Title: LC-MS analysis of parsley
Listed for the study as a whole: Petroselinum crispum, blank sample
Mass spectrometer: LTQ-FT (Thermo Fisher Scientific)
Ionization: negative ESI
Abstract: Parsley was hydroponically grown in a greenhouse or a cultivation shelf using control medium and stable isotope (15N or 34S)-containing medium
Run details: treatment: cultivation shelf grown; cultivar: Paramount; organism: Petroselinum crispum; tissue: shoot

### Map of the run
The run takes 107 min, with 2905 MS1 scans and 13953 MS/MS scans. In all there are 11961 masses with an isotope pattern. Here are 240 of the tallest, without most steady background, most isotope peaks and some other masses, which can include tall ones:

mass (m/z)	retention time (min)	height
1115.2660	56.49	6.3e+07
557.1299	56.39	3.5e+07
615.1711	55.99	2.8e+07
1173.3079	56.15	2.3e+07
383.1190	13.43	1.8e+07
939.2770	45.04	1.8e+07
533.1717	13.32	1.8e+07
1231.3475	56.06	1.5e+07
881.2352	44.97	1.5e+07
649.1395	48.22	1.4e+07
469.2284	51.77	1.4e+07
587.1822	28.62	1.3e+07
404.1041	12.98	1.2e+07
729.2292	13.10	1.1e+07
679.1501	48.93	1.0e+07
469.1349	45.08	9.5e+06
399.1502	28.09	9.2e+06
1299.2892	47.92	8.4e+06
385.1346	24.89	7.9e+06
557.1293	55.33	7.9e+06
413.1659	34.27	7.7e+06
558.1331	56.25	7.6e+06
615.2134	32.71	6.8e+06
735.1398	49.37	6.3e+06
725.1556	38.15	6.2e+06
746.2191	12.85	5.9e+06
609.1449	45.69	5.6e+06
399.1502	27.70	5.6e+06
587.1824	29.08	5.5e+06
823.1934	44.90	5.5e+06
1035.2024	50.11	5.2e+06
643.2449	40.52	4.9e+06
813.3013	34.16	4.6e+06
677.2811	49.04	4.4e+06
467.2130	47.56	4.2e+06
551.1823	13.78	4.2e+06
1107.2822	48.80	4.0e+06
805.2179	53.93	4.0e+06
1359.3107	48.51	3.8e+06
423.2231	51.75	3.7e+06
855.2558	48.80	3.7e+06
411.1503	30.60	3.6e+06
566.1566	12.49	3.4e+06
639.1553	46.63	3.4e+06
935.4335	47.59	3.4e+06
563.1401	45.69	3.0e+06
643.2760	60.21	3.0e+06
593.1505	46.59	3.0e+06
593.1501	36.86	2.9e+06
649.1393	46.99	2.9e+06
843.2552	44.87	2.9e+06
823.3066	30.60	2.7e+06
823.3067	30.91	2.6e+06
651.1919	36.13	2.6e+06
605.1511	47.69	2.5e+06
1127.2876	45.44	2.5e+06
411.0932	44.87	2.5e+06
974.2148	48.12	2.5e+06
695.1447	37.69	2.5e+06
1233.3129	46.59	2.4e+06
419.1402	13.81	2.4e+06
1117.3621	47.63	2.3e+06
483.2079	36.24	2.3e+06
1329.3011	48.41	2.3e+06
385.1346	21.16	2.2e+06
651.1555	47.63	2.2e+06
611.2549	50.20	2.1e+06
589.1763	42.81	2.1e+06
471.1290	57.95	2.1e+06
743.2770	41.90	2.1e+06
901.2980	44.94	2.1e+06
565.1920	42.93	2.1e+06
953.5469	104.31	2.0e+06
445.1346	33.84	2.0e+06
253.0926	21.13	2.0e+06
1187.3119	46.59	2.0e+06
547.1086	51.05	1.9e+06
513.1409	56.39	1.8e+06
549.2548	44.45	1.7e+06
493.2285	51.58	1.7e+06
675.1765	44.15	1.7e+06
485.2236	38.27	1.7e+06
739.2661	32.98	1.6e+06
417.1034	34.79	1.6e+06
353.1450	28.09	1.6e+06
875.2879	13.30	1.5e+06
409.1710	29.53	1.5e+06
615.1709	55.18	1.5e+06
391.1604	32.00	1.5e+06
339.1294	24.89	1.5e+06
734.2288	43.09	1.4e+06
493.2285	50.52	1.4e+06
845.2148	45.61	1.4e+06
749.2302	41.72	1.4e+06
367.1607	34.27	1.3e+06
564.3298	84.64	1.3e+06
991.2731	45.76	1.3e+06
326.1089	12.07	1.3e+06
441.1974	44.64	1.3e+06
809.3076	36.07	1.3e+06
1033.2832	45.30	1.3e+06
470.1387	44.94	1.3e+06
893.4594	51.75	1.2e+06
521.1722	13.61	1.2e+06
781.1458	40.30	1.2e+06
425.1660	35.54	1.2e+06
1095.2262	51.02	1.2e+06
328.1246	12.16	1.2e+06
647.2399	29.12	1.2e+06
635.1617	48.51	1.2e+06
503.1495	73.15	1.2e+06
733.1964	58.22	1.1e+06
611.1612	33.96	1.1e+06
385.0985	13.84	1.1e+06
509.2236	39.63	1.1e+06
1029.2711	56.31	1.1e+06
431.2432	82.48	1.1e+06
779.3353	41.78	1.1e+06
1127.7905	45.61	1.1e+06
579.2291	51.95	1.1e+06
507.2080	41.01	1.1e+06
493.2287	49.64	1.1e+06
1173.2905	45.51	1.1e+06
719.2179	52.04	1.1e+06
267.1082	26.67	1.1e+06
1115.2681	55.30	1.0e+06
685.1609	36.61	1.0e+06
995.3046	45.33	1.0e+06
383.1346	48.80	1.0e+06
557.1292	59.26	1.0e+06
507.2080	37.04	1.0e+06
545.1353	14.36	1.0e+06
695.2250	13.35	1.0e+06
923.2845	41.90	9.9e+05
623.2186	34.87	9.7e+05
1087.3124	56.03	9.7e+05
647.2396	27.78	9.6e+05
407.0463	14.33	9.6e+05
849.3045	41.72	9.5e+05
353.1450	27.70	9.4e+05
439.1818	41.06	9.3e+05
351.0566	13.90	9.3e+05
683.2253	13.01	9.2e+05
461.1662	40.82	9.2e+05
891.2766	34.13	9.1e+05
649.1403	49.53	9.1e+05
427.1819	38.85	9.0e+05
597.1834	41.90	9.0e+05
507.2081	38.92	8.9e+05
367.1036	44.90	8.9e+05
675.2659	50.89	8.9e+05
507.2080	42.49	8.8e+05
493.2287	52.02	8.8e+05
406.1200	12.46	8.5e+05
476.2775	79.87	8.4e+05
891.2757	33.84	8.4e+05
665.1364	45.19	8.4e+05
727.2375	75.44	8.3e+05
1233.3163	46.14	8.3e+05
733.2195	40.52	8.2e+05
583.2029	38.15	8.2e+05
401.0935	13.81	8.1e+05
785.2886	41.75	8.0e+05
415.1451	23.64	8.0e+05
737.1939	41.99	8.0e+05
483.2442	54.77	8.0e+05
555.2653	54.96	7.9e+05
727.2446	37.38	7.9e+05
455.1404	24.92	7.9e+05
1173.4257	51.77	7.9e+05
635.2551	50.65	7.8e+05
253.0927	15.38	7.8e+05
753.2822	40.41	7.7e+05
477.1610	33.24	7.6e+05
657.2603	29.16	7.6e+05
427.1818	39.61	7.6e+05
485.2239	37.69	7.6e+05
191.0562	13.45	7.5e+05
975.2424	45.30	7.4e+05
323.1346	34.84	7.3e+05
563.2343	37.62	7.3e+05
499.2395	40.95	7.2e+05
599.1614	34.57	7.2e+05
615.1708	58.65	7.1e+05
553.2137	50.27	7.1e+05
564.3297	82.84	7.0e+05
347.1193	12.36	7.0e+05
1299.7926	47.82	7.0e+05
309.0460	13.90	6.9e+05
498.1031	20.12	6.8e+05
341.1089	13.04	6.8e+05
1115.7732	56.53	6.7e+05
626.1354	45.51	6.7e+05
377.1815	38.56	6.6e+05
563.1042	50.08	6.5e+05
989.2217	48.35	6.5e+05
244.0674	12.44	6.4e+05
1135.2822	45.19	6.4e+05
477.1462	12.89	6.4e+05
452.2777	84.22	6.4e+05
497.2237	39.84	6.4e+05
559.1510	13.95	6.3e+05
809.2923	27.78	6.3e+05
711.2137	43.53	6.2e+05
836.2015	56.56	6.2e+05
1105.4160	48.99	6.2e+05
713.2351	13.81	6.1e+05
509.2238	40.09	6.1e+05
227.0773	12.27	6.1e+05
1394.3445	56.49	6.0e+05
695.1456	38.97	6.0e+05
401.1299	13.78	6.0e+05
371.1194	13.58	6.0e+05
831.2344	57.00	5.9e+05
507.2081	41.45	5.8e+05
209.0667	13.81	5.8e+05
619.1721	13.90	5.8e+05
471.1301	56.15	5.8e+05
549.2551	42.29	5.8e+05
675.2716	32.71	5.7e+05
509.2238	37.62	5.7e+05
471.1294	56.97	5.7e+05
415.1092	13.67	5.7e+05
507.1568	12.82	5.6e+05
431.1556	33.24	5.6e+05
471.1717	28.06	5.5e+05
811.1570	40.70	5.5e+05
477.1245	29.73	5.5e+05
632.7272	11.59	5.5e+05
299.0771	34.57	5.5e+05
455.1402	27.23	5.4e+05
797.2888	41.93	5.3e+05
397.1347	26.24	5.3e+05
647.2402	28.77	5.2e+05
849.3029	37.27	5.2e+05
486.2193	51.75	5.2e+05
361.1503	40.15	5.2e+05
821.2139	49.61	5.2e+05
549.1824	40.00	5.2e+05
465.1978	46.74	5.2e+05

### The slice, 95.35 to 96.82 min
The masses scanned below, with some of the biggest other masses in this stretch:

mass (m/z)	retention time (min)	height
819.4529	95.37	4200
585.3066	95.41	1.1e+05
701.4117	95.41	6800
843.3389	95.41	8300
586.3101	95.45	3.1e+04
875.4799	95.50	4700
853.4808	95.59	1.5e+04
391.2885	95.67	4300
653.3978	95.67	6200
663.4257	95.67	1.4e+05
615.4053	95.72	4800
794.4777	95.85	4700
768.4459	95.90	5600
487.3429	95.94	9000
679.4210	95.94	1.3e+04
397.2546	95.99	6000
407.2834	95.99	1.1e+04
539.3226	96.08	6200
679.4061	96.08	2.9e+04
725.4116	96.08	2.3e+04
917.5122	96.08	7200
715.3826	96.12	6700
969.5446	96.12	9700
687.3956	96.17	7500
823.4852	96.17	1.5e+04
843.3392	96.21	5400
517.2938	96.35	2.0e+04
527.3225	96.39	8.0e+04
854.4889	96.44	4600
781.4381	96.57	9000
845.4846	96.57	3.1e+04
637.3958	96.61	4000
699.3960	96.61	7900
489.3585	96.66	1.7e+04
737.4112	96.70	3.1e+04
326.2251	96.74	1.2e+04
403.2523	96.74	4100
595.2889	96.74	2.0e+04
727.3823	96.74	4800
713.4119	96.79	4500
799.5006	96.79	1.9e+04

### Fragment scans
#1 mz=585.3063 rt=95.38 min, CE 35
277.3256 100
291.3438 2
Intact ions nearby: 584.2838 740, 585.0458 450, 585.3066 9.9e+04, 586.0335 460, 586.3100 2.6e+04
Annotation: Best ion formula, uncertain: C33H45O9-. A better scan would help confirm this. Much of the strong signal is not assigned to this ion.

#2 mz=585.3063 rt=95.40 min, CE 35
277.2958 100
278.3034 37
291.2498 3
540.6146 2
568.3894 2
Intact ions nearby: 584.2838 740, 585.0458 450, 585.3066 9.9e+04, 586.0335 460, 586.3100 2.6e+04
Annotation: Best ion formula, uncertain: C33H45O9-. A better scan would help confirm this. Much of the strong signal is not assigned to this ion.

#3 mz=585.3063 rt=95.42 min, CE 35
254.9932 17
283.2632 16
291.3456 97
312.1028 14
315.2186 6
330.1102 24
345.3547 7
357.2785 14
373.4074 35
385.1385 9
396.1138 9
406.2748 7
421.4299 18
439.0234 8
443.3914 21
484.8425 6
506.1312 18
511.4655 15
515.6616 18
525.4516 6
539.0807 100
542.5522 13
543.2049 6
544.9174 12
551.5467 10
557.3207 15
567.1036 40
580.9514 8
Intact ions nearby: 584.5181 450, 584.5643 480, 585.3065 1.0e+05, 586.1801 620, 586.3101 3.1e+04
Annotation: Best ion formula, uncertain: C33H45O9-. A better scan would help confirm this. Much of the strong signal is not assigned to this ion.

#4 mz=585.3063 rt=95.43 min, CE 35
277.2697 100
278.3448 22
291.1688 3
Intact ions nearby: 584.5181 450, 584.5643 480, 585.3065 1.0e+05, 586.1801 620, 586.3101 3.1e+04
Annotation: Best ion formula, uncertain: C33H45O9-. A better scan would help confirm this. Much of the strong signal is not assigned to this ion.

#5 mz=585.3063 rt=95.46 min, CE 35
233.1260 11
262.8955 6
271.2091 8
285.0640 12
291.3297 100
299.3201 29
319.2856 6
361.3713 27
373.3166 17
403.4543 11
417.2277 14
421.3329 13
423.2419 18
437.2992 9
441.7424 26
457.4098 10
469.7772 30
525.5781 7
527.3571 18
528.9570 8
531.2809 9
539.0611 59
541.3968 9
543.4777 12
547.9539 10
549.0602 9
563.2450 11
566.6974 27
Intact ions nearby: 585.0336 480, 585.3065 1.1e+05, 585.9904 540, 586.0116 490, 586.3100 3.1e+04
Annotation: Best ion formula, uncertain: C33H45O9-. A better scan would help confirm this. Much of the strong signal is not assigned to this ion.

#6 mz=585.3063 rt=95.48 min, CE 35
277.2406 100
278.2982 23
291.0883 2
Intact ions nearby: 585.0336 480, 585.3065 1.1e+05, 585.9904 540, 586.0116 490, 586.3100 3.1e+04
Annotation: Best ion formula, uncertain: C33H45O9-. A better scan would help confirm this.

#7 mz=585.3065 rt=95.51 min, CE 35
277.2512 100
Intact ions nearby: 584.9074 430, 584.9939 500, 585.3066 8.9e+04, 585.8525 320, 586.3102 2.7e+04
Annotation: Best ion formula, uncertain: C33H45O9-. A better scan would help confirm this.

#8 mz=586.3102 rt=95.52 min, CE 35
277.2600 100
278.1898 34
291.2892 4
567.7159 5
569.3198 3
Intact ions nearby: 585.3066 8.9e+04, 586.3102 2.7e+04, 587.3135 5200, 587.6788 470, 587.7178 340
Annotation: Best ion formula, uncertain: C33H45O9-. What was isolated is the M+1 isotope of that ion.

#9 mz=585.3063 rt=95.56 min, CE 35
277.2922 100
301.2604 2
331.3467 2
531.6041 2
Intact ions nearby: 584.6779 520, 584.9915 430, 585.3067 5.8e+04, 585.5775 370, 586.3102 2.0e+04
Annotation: Best ion formula, uncertain: C33H45O9-. A better scan would help confirm this.

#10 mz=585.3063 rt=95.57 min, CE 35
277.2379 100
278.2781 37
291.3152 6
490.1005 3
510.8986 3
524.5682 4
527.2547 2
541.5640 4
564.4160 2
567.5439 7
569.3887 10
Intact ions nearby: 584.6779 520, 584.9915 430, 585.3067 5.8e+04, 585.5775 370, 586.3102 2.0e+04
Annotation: Best ion formula, uncertain: C33H45O9-. A better scan would help confirm this. (p = 0.83).
Annotated peaks:
277.2379 = C15H33O4-

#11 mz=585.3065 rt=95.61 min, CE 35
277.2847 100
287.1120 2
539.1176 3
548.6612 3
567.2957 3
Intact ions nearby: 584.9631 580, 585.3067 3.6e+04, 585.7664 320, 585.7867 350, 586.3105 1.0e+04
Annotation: Best ion formula, uncertain: C33H45O9-. A better scan would help confirm this. Much of the strong signal is not assigned to this ion.

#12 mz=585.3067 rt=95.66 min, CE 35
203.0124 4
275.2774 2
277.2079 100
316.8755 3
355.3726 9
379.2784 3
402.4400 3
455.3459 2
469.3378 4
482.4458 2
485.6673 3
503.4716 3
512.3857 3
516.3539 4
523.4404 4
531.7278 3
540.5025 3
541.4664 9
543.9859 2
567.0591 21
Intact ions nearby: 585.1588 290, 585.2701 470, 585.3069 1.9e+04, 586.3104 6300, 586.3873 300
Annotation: Best ion formula, uncertain: C33H45O9-. A better scan would help confirm this. Much of the strong signal is not assigned to this ion.

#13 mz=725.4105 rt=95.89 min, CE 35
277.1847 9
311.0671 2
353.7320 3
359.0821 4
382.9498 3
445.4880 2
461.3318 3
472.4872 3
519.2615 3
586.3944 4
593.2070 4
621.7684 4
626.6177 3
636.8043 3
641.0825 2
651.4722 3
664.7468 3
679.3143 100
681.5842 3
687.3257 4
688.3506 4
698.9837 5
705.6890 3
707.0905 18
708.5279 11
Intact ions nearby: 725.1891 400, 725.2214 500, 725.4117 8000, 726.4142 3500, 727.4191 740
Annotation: Best ion formula, uncertain: C38H61O13-. A better scan would help confirm this. Much of the strong signal is not assigned to this ion.

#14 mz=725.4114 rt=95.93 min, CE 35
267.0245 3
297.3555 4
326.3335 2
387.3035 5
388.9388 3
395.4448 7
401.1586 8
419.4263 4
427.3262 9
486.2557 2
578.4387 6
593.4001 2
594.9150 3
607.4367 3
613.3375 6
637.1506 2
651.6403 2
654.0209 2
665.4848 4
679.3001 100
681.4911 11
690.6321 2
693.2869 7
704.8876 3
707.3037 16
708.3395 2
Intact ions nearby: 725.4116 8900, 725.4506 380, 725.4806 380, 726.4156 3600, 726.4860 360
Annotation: Best ion formula, uncertain: C38H61O13-. A better scan would help confirm this. Much of the strong signal is not assigned to this ion.

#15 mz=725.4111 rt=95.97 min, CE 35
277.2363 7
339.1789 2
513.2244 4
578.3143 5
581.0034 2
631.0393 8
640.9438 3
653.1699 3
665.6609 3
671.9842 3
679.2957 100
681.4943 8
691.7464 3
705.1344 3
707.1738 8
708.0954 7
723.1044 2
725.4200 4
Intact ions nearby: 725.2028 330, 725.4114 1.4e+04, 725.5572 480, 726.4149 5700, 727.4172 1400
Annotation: Best ion formula, uncertain: C38H61O13-. A better scan would help confirm this. Much of the strong signal is not assigned to this ion.

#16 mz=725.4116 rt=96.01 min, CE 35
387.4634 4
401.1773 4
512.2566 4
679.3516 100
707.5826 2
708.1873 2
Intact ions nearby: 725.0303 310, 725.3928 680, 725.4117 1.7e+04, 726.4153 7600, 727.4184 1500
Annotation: Best ion formula, uncertain: C38H61O13-. A better scan would help confirm this. Much of the strong signal is not assigned to this ion.

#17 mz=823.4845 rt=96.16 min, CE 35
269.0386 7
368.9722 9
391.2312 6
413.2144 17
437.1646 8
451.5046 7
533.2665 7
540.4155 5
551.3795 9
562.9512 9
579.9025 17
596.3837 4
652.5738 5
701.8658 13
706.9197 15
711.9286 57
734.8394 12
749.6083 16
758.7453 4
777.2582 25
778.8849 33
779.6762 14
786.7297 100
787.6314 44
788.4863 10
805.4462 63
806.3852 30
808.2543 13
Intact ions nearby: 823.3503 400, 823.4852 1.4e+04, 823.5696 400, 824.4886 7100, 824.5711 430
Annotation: Best ion formula, uncertain: C44H71O14-. Much of the strong signal is not assigned to this ion.

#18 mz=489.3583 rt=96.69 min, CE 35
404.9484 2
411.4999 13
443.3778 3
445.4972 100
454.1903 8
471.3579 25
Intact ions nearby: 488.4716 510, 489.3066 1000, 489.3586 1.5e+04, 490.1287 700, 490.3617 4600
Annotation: Best ion formula, uncertain: C30H49O5-. Much of the strong signal is not assigned to this ion.

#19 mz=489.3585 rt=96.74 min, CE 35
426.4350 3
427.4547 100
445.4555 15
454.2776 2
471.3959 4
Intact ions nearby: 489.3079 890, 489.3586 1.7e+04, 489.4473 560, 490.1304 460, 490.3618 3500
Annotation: Best ion formula, uncertain: C30H49O5-. A better scan would help confirm this. Much of the strong signal is not assigned to this ion.

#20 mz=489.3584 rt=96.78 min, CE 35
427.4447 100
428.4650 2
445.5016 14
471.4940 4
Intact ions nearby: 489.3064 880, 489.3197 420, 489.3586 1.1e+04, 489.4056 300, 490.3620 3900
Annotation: Best ion formula, uncertain: C30H49O5-. Much of the strong signal is not assigned to this ion.

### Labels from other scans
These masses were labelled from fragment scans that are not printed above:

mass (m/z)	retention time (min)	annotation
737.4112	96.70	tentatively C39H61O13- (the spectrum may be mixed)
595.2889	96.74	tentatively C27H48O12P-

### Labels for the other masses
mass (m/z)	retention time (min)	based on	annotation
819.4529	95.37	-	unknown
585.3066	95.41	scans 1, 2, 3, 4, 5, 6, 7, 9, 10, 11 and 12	tentatively C33H45O9- (the spectrum may be mixed)
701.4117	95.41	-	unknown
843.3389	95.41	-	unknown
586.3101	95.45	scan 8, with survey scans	probably an isotope peak of 585.3066
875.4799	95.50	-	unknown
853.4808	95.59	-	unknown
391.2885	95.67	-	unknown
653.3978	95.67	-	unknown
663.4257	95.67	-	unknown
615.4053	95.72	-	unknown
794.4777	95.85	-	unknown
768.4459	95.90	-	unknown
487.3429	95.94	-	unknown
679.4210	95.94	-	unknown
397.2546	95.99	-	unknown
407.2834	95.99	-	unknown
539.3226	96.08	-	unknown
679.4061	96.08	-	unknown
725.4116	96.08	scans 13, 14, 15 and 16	tentatively C38H61O13- (the spectrum may be mixed)
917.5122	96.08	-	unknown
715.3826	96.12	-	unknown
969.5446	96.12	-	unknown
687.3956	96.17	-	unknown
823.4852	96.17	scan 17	tentatively C44H71O14- (the spectrum may be mixed)
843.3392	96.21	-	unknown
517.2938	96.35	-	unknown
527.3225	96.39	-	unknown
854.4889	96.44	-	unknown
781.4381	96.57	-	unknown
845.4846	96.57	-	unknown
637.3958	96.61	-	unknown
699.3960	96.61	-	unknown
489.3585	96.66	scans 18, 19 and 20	tentatively C30H49O5- (the spectrum may be mixed)
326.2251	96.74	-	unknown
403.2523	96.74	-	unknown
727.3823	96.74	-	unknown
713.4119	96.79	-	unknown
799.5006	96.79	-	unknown